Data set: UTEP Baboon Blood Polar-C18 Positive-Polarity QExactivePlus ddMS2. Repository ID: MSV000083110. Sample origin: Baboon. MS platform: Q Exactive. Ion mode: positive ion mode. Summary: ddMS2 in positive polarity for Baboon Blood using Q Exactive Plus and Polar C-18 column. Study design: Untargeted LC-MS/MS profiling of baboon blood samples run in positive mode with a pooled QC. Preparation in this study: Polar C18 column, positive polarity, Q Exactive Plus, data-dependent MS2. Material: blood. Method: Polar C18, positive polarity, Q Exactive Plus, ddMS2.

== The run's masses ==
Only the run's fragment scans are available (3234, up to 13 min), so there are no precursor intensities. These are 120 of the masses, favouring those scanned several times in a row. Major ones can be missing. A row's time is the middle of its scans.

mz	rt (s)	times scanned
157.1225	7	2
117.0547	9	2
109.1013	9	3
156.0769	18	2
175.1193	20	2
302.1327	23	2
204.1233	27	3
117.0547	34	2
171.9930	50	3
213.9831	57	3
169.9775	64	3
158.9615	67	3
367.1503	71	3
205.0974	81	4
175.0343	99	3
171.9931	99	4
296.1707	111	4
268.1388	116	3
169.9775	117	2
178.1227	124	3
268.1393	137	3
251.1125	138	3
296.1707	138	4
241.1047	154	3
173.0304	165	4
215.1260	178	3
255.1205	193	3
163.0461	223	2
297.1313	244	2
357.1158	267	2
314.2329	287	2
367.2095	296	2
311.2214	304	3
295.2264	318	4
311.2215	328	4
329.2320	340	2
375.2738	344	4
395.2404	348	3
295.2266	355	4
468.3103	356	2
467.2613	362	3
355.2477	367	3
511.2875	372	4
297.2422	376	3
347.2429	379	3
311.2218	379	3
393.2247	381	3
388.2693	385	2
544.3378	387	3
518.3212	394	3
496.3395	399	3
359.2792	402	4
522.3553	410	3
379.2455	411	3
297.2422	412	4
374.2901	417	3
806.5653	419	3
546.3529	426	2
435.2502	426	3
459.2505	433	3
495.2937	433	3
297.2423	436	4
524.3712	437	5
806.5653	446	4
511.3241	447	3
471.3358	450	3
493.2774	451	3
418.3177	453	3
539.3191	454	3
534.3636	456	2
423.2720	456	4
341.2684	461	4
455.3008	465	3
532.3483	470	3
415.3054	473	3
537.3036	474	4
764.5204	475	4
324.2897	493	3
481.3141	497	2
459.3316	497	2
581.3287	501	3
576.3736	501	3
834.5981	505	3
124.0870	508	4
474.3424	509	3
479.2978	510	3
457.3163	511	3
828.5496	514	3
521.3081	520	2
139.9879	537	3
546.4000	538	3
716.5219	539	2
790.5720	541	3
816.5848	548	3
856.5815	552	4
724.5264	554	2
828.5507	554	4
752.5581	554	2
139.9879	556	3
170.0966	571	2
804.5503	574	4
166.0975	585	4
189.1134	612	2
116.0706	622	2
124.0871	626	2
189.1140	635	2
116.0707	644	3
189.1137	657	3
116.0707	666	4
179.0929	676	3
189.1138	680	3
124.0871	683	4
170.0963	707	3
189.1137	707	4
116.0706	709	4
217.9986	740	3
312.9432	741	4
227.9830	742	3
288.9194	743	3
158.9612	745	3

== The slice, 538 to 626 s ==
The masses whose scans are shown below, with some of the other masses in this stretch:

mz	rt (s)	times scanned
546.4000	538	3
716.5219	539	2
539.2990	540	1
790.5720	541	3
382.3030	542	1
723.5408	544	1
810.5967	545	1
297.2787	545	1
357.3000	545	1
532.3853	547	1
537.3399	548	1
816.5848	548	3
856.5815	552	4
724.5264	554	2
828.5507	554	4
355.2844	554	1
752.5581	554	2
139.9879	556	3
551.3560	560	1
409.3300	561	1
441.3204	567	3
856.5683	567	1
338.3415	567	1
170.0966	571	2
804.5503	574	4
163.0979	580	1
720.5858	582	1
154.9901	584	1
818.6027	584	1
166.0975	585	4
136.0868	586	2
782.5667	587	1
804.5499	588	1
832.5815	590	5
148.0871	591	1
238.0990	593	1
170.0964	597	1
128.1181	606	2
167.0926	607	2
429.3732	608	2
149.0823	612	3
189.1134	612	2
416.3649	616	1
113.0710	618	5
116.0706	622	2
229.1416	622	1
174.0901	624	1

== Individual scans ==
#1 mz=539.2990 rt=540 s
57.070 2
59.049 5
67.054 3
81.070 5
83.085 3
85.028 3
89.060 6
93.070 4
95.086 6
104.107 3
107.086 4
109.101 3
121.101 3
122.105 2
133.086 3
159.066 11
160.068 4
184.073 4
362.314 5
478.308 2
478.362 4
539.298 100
Small ions: 133.086 C6H13O3+, 121.101 C9H13+, 109.101 C8H13+, 107.086 C8H11+, 104.107 C5H14NO+, 95.086 C7H11+, 93.070 C7H9+, 89.060 C4H9O2+, 85.028 C4H5O2+, 83.085 C6H11+, 81.070 C6H9+, 67.054 C5H7+, 59.049 C3H7O+, 57.070 C4H9+. No confident formula. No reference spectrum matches.

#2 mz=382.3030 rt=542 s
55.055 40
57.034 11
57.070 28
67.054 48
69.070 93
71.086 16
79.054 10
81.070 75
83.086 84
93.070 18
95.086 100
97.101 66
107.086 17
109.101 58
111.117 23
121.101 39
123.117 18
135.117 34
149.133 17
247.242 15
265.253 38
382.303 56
Best ion formula, uncertain: C23H41O4+.

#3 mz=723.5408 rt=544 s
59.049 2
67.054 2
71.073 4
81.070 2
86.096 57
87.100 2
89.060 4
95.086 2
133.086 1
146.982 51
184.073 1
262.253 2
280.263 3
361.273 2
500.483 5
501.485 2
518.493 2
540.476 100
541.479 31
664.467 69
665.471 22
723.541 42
[M+Na]+ of SM 34:2;O2, C39H77N2O6P. (p = 0.96).
Peak assignments:
- 86.096: C5H12N+
- 146.982: C2H5NaO4P+
- 500.483: C34H62NO+
- 664.467: C36H68NNaO6P+
- 723.541: C39H77N2NaO6P+ precursor

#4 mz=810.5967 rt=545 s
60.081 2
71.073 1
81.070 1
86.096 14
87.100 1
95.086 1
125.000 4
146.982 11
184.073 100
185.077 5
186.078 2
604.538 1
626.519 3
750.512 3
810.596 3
Likely formula C46H84NO8P ([M+H]+, ion C46H85NO8P+). (p = 0.93).
Peak assignments:
- 86.096: C5H12N+
- 125.000: C2H6O4P+
- 184.073: C5H15NO4P+
- 810.596: C46H85NO8P+ precursor

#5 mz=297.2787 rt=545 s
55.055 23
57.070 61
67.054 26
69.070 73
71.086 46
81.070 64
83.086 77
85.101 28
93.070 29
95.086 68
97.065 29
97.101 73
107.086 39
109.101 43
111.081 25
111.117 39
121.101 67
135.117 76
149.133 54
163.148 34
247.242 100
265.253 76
Ion formula C19H37O2+; adduct and structure open. (p = 1.00).
Peak assignments:
- 55.055: C4H7+
- 57.070: C4H9+
- 67.054: C5H7+
- 69.070: C5H9+
- 71.086: C5H11+
- 81.070: C6H9+
- 83.086: C6H11+
- 85.101: C6H13+
- 93.070: C7H9+
- 95.086: C7H11+
- 97.065: C6H9O+
- 97.101: C7H13+
- 107.086: C8H11+
- 109.101: C8H13+
- 111.081: C7H11O+
- 111.117: C8H15+
- 121.101: C9H13+
- 135.117: C10H15+
- 149.133: C11H17+
- 163.148: C12H19+
- 247.242: C18H31+
- 265.253: C18H33O+

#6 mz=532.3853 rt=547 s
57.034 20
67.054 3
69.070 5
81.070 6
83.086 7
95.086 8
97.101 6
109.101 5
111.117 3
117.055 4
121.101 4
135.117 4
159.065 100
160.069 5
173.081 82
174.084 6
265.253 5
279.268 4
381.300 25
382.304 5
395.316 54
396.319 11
Likely formula C28H50O8 ([M+NH4]+, ion C28H54NO8+). This ion alone may not settle the call. (p = 0.92).
Peak assignments:
- 57.034: C3H5O+
- 69.070: C5H9+
- 81.070: C6H9+
- 83.086: C6H11+
- 95.086: C7H11+
- 97.101: C7H13+
- 109.101: C8H13+
- 117.055: C5H9O3+
- 121.101: C9H13+
- 159.065: C7H11O4+
- 173.081: C8H13O4+
- 265.253: C18H33O+
- 279.268: C19H35O+
- 381.300: C23H41O4+
- 395.316: C24H43O4+

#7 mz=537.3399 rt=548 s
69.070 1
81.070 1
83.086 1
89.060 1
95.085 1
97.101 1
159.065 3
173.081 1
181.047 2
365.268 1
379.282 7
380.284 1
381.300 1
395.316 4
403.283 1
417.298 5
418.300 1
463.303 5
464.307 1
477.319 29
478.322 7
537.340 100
Appears at about the same time as scan 6, and together they fit one molecule, C28H50O8, as [M+NH4]+ there and [M+Na]+ here. The ion is then C28H50NaO8+.
Peak assignments:
- 83.086: C6H11+
- 95.085: C7H11+
- 159.065: C7H11O4+
- 181.047: C7H10NaO4+
- 379.282: C21H40NaO4+
- 381.300: C23H41O4+
- 395.316: C24H43O4+
- 403.283: C23H40NaO4+
- 417.298: C24H42NaO4+
- 463.303: C25H44NaO6+
- 477.319: C26H46NaO6+
- 537.340: C28H50NaO8+ precursor

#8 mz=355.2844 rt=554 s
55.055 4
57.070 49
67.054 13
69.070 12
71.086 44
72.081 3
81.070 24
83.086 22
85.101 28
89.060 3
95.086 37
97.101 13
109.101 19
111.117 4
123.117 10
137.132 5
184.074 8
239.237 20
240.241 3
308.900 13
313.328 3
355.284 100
Ion formula C21H39O4+; adduct and structure open. (p = 1.00).
Peak assignments:
- 55.055: C4H7+
- 57.070: C4H9+
- 67.054: C5H7+
- 69.070: C5H9+
- 71.086: C5H11+
- 81.070: C6H9+
- 83.086: C6H11+
- 85.101: C6H13+
- 95.086: C7H11+
- 97.101: C7H13+
- 109.101: C8H13+
- 111.117: C8H15+
- 123.117: C9H15+
- 137.132: C10H17+
- 239.237: C16H31O+
- 355.284: C21H39O4+ precursor

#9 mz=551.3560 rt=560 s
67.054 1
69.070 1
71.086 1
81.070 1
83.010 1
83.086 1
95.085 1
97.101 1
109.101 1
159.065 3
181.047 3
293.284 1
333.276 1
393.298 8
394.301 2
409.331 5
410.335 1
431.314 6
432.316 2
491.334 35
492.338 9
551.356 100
Likely formula C29H52O8 ([M+Na]+, ion C29H52NaO8+). (p = 1.00).
Peak assignments:
- 83.086: C6H11+
- 95.085: C7H11+
- 159.065: C7H11O4+
- 181.047: C7H10NaO4+
- 293.284: C20H37O+
- 393.298: C22H42NaO4+
- 409.331: C25H45O4+
- 431.314: C25H44NaO4+
- 491.334: C27H48NaO6+
- 551.356: C29H52NaO8+ precursor

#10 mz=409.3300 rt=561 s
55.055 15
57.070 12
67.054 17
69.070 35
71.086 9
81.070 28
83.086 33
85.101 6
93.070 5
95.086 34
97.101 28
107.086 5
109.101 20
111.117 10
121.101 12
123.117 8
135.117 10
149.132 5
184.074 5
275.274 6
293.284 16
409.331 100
Ion formula C25H45O4+; adduct and structure open. (p = 0.99).
Peak assignments:
- 55.055: C4H7+
- 57.070: C4H9+
- 67.054: C5H7+
- 69.070: C5H9+
- 71.086: C5H11+
- 81.070: C6H9+
- 83.086: C6H11+
- 85.101: C6H13+
- 93.070: C7H9+
- 95.086: C7H11+
- 97.101: C7H13+
- 107.086: C8H11+
- 109.101: C8H13+
- 111.117: C8H15+
- 121.101: C9H13+
- 123.117: C9H15+
- 135.117: C10H15+
- 149.132: C11H17+
- 275.274: C20H35+
- 293.284: C20H37O+
- 409.331: C25H45O4+ precursor

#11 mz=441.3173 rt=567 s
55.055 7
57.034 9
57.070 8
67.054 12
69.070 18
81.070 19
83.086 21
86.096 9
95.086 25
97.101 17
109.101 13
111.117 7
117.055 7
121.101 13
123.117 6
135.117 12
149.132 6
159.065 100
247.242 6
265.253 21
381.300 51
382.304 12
Small ions: 159.065 C7H11O4+, 149.132 C11H17+, 135.117 C10H15+, 123.117 C9H15+, 121.101 C9H13+, 117.055 C5H9O3+, 111.117 C8H15+, 109.101 C8H13+, 97.101 C7H13+, 95.086 C7H11+, 86.096 C5H12N+, 83.086 C6H11+, 81.070 C6H9+, 69.070 C5H9+, 67.054 C5H7+, 57.070 C4H9+, 57.034 C3H5O+, 55.055 C4H7+. No confident formula. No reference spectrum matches.

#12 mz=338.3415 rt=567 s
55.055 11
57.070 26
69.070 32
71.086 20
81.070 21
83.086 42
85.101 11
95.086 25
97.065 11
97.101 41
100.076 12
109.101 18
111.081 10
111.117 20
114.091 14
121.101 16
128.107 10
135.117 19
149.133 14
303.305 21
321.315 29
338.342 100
Lipid FA 22:1 amide (C22H43NO, [M+H]+), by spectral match.
Peak assignments:
- 55.055: C4H7+
- 57.070: C4H9+
- 69.070: C5H9+
- 71.086: C5H11+
- 81.070: C6H9+
- 83.086: C6H11+
- 85.101: C6H13+
- 95.086: C7H11+
- 97.065: C6H9O+
- 97.101: C7H13+
- 100.076: C5H10NO+
- 109.101: C8H13+
- 111.081: C7H11O+
- 111.117: C8H15+
- 114.091: C6H12NO+
- 121.101: C9H13+
- 128.107: C7H14NO+
- 135.117: C10H15+
- 149.133: C11H17+
- 303.305: C22H39+
- 321.315: C22H41O+
- 338.342: C22H44NO+ precursor

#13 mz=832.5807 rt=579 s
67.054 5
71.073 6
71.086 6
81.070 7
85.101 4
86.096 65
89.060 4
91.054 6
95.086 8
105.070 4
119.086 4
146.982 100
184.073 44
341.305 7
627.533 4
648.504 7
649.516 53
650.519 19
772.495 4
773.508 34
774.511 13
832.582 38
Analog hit: PC 36:4 | [M+Na]+ | delta +28.0313 | +C2H4. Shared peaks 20, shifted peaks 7. Ion C46H84NNaO8P+, neutral C46H84NO8P. The formula is firmer than the structure.
Peak assignments:
- 71.086: C5H11+
- 81.070: C6H9+
- 86.096: C5H12N+
- 91.054: C7H7+
- 95.086: C7H11+
- 105.070: C8H9+
- 119.086: C9H11+
- 146.982: C2H5NaO4P+
- 341.305: C21H41O3+
- 773.508: C43H75NaO8P+
- 832.582: C46H84NNaO8P+ precursor

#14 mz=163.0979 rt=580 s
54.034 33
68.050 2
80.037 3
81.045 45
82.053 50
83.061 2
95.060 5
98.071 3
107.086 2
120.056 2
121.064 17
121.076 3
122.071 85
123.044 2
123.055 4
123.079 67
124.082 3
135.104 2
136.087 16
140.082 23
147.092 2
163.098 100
Ion formula C8H11N4+; adduct and structure open. (p = 1.00).
Peak assignments:
- 54.034: C3H4N+
- 81.045: C4H5N2+
- 95.060: C5H7N2+
- 121.064: C6H7N3+•
- 122.071: C6H8N3+
- 123.079: C6H9N3+•
- 136.087: C7H10N3+
- 163.098: C8H11N4+ precursor

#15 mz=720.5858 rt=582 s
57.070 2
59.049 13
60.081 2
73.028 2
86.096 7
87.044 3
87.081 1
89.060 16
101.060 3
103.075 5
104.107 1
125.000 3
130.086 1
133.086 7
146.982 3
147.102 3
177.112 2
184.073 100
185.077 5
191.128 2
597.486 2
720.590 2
Likely the lipid PC O-32:0 (C40H82NO7P, [M+H]+). (p = 0.87).
Peak assignments:
- 59.049: C3H7O+
- 86.096: C5H12N+
- 103.075: C5H11O2+
- 184.073: C5H15NO4P+
- 720.590: C40H83NO7P+ precursor

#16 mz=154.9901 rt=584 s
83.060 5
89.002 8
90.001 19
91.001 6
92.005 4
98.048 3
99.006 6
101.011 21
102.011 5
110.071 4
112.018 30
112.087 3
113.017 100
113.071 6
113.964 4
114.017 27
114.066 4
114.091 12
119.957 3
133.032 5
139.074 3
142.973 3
No confident formula. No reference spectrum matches.

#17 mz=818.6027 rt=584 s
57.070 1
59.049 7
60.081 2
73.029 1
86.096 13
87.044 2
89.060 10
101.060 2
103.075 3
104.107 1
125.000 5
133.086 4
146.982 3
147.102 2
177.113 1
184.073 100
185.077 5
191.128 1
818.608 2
Small ions: 89.060 C4H9O2+, 86.096 C5H12N+, 59.049 C3H7O+. No confident formula. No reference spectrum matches.

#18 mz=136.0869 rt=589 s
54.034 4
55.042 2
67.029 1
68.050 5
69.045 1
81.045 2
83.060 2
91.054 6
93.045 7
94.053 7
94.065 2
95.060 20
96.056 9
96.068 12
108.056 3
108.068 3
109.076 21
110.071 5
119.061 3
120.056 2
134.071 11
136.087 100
Ion formula C7H10N3+; adduct and structure open. (p = 1.00).
Peak assignments:
- 54.034: C3H4N+
- 67.029: C3H3N2+
- 68.050: C4H6N+
- 69.045: C3H5N2+
- 81.045: C4H5N2+
- 83.060: C4H7N2+
- 93.045: C5H5N2+
- 94.053: C5H6N2+•
- 94.065: C6H8N+
- 95.060: C5H7N2+
- 96.056: C4H6N3+
- 108.056: C5H6N3+
- 108.068: C6H8N2+•
- 109.076: C6H9N2+
- 110.071: C5H8N3+
- 119.061: C7H7N2+
- 120.056: C6H6N3+
- 136.087: C7H10N3+ precursor

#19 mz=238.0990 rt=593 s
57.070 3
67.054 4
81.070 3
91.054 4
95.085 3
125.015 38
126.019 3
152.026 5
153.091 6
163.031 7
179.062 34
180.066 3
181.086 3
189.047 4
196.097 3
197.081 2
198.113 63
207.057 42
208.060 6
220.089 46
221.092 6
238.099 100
Likely Ketamine, CNC1(c2ccccc2Cl)CCCCC1=O (C13H16ClNO, [M+H]+). (p = 0.83).
Peak assignments:
- 57.070: C4H9+
- 67.054: C5H7+
- 81.070: C6H9+
- 91.054: C7H7+
- 95.085: C7H11+
- 125.015: C7H6Cl+ chlorobenzyl
- 152.026: C8H7ClN+
- 163.031: C10H8Cl+
- 179.062: C11H12Cl+
- 189.047: C12H10Cl+
- 207.057: C12H12ClO+
- 220.089: C13H15ClN+
- 238.099: C13H17ClNO+ precursor
Candidates for C13H16ClNO [M+H]+, with the chance of each:
- Ketamine, CNC1(c2ccccc2Cl)CCCCC1=O: 83%
- 1-(2-Chloro-N-methylbenzimidoyl)cyclopentanol, CN=C(c1ccccc1Cl)C1(O)CCCC1: 5%
- 1-(2-chlorophenyl)-2-methyliminocyclohexan-1-ol, CN=C1CCCCC1(O)c1ccccc1Cl: 4%
- none of these: 8%

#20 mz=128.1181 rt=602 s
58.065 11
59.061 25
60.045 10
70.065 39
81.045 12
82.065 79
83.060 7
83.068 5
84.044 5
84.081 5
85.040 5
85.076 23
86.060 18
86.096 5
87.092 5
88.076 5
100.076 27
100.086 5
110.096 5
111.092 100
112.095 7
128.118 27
Ion formula C6H14N3+; adduct and structure open. (p = 1.00).
Peak assignments:
- 58.065: C3H8N+
- 59.061: C2H7N2+
- 70.065: C4H8N+
- 82.065: C5H8N+
- 83.060: C4H7N2+
- 84.081: C5H10N+
- 85.076: C4H9N2+
- 86.096: C5H12N+
- 87.092: C4H11N2+
- 100.086: C4H10N3+
- 111.092: C6H11N2+
- 128.118: C6H14N3+ precursor

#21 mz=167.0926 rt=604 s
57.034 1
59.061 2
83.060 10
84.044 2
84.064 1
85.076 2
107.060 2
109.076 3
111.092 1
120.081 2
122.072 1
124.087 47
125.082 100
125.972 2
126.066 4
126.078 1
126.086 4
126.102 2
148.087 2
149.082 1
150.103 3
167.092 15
Likely formula C7H10N4O ([M+H]+, ion C7H11N4O+). (p = 0.94).
Peak assignments:
- 83.060: C4H7N2+
- 124.087: C6H10N3+
- 125.082: C5H9N4+
- 167.092: C7H11N4O+ precursor
Candidates for C7H10N4O [M+H]+, with the chance of each:
- CC(=O)Nc1nc(C)nc(C)n1 (in silico): 6%
- CC(=O)Nc1nnc(C)c(C)n1 (in silico): 5%
- N-[6-(methylamino)pyrimidin-4-yl]acetamide, CNc1cc(NC(C)=O)ncn1: 4%
- none of these: 85%

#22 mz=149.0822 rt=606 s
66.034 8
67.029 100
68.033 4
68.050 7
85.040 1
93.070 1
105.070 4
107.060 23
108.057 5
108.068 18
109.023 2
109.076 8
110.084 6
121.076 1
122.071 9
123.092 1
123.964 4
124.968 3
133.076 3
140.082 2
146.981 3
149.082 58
Ion formula C7H9N4+; adduct and structure open. (p = 1.00).
Peak assignments:
- 66.034: C4H4N+
- 67.029: C3H3N2+
- 68.050: C4H6N+
- 107.060: C6H7N2+
- 108.068: C6H8N2+•
- 109.076: C6H9N2+
- 122.071: C6H8N3+
- 149.082: C7H9N4+ precursor

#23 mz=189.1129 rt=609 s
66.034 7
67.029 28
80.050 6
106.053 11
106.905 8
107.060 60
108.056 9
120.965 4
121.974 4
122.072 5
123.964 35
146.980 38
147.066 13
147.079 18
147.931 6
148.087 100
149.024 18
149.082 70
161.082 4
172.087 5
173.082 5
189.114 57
Ion formula C10H13N4+; adduct and structure open. (p = 0.97).
Peak assignments:
- 66.034: C4H4N+
- 67.029: C3H3N2+
- 80.050: C5H6N+
- 106.053: C6H6N2+•
- 107.060: C6H7N2+
- 108.056: C5H6N3+
- 122.072: C6H8N3+
- 147.066: C7H7N4+
- 147.079: C8H9N3+•
- 148.087: C8H10N3+
- 149.082: C7H9N4+
- 161.082: C8H9N4+
- 172.087: C10H10N3+
- 173.082: C9H9N4+
- 189.114: C10H13N4+ precursor

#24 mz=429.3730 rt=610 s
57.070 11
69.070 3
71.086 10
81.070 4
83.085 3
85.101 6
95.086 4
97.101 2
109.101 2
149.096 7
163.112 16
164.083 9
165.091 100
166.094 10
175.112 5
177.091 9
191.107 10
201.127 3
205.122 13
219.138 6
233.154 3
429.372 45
Ion formula C29H49O2+; adduct and structure open. (p = 0.99).
Peak assignments:
- 57.070: C4H9+
- 71.086: C5H11+
- 85.101: C6H13+
- 95.086: C7H11+
- 149.096: C10H13O+
- 163.112: C11H15O+
- 165.091: C10H13O2+
- 175.112: C12H15O+
- 177.091: C11H13O2+
- 191.107: C12H15O2+
- 205.122: C13H17O2+
- 219.138: C14H19O2+
- 429.372: C29H49O2+ precursor

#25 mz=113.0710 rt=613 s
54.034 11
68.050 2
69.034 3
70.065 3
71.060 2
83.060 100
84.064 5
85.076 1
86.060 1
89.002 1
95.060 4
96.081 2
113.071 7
Ion formula C5H9N2O+; adduct and structure open. (p = 1.00).
Peak assignments:
- 54.034: C3H4N+
- 83.060: C4H7N2+
- 113.071: C5H9N2O+ precursor
Candidates for C5H8N2O [M+H]+, with the chance of each:
- 2H-pyrimidin-1-ylmethanol, OCN1C=CC=NC1: 24%
- N#CCCN1COC1 (in silico): 3%
- none of these: 73%

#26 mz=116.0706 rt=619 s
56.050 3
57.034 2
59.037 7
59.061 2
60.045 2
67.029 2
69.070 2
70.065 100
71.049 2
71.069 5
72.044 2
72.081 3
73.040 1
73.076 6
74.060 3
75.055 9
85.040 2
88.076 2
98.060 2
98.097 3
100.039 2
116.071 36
Tentatively Proline, O=C(O)C1CCCN1 (C5H9NO2, [M+H]+). (p = 0.65).
Peak assignments:
- 70.065: C4H8N+
- 116.071: C5H10NO2+ precursor
Candidates for C5H9NO2 [M+H]+, with the chance of each:
- Proline, O=C(O)C1CCCN1: 65%
- 2-(prop-1-enylamino)acetic acid, CC=CNCC(=O)O: 5%
- none of these: 30%

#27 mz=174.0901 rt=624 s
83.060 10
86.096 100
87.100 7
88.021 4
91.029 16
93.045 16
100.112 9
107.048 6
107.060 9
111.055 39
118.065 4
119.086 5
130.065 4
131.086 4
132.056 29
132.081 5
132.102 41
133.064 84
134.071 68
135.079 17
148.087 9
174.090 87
Small ions: 134.071 C7H8N3+, 132.081 C9H10N+, 132.056 C7H6N3+, 107.060 C6H7N2+, 100.112 C6H14N+, 86.096 C5H12N+. No confident formula. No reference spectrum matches.

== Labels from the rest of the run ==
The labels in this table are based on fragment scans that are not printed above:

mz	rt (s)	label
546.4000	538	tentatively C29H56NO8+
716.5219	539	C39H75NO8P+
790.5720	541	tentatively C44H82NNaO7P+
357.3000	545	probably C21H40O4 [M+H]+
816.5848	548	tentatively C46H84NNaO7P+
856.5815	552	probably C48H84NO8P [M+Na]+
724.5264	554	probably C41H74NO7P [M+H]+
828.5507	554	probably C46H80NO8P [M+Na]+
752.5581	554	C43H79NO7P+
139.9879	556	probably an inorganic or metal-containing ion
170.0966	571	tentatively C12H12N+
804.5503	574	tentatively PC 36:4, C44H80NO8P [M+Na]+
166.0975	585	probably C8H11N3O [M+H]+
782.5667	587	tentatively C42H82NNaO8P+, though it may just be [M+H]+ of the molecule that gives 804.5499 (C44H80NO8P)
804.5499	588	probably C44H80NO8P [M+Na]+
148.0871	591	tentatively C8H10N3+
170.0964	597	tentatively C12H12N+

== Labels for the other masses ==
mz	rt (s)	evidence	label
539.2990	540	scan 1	not assigned
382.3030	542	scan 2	perhaps an isotope peak of C23H41O4+
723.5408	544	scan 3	SM 34:2;O2, C39H77N2O6P [M+Na]+
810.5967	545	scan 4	probably C46H84NO8P [M+H]+
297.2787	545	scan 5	C19H37O2+
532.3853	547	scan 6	probably C28H50O8 [M+NH4]+
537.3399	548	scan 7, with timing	probably [M+Na]+ of the molecule that gives 532.3853 (C28H50O8)
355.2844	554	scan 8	C21H39O4+
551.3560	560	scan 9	probably C29H52O8 [M+Na]+
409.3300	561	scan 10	C25H45O4+
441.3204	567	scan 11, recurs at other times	not assigned (perhaps background, or a peak's tail)
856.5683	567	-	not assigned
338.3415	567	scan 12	putatively FA 22:1 amide, C22H43NO [M+H]+, usually a lab contaminant
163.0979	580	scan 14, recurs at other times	C8H11N4+ (perhaps background, or a peak's tail)
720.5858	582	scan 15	likely PC O-32:0, C40H82NO7P [M+H]+
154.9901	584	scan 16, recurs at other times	not assigned (perhaps background, or a peak's tail)
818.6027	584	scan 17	not assigned
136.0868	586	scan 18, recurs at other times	C7H10N3+ (perhaps background, or a peak's tail)
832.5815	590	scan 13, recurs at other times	probably C46H84NO8P [M+Na]+ (perhaps background, or a peak's tail)
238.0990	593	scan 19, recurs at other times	likely Ketamine, C13H16ClNO [M+H]+ (perhaps background, or a peak's tail)
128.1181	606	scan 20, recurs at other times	C6H14N3+ (perhaps background, or a peak's tail)
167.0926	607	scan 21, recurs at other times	probably C7H10N4O [M+H]+ (perhaps background, or a peak's tail)
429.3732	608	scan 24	C29H49O2+
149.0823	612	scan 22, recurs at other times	C7H9N4+ (perhaps background, or a peak's tail)
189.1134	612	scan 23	C10H13N4+
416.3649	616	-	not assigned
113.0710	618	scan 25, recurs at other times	C5H9N2O+ (perhaps background, or a peak's tail)
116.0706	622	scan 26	tentatively Proline, C5H9NO2 [M+H]+
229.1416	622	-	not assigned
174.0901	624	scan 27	not assigned

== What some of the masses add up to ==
- At 547 s, 2 masses probably come from one molecule, C28H50O8: 532.3853 [M+NH4]+ and 537.3399 [M+Na]+.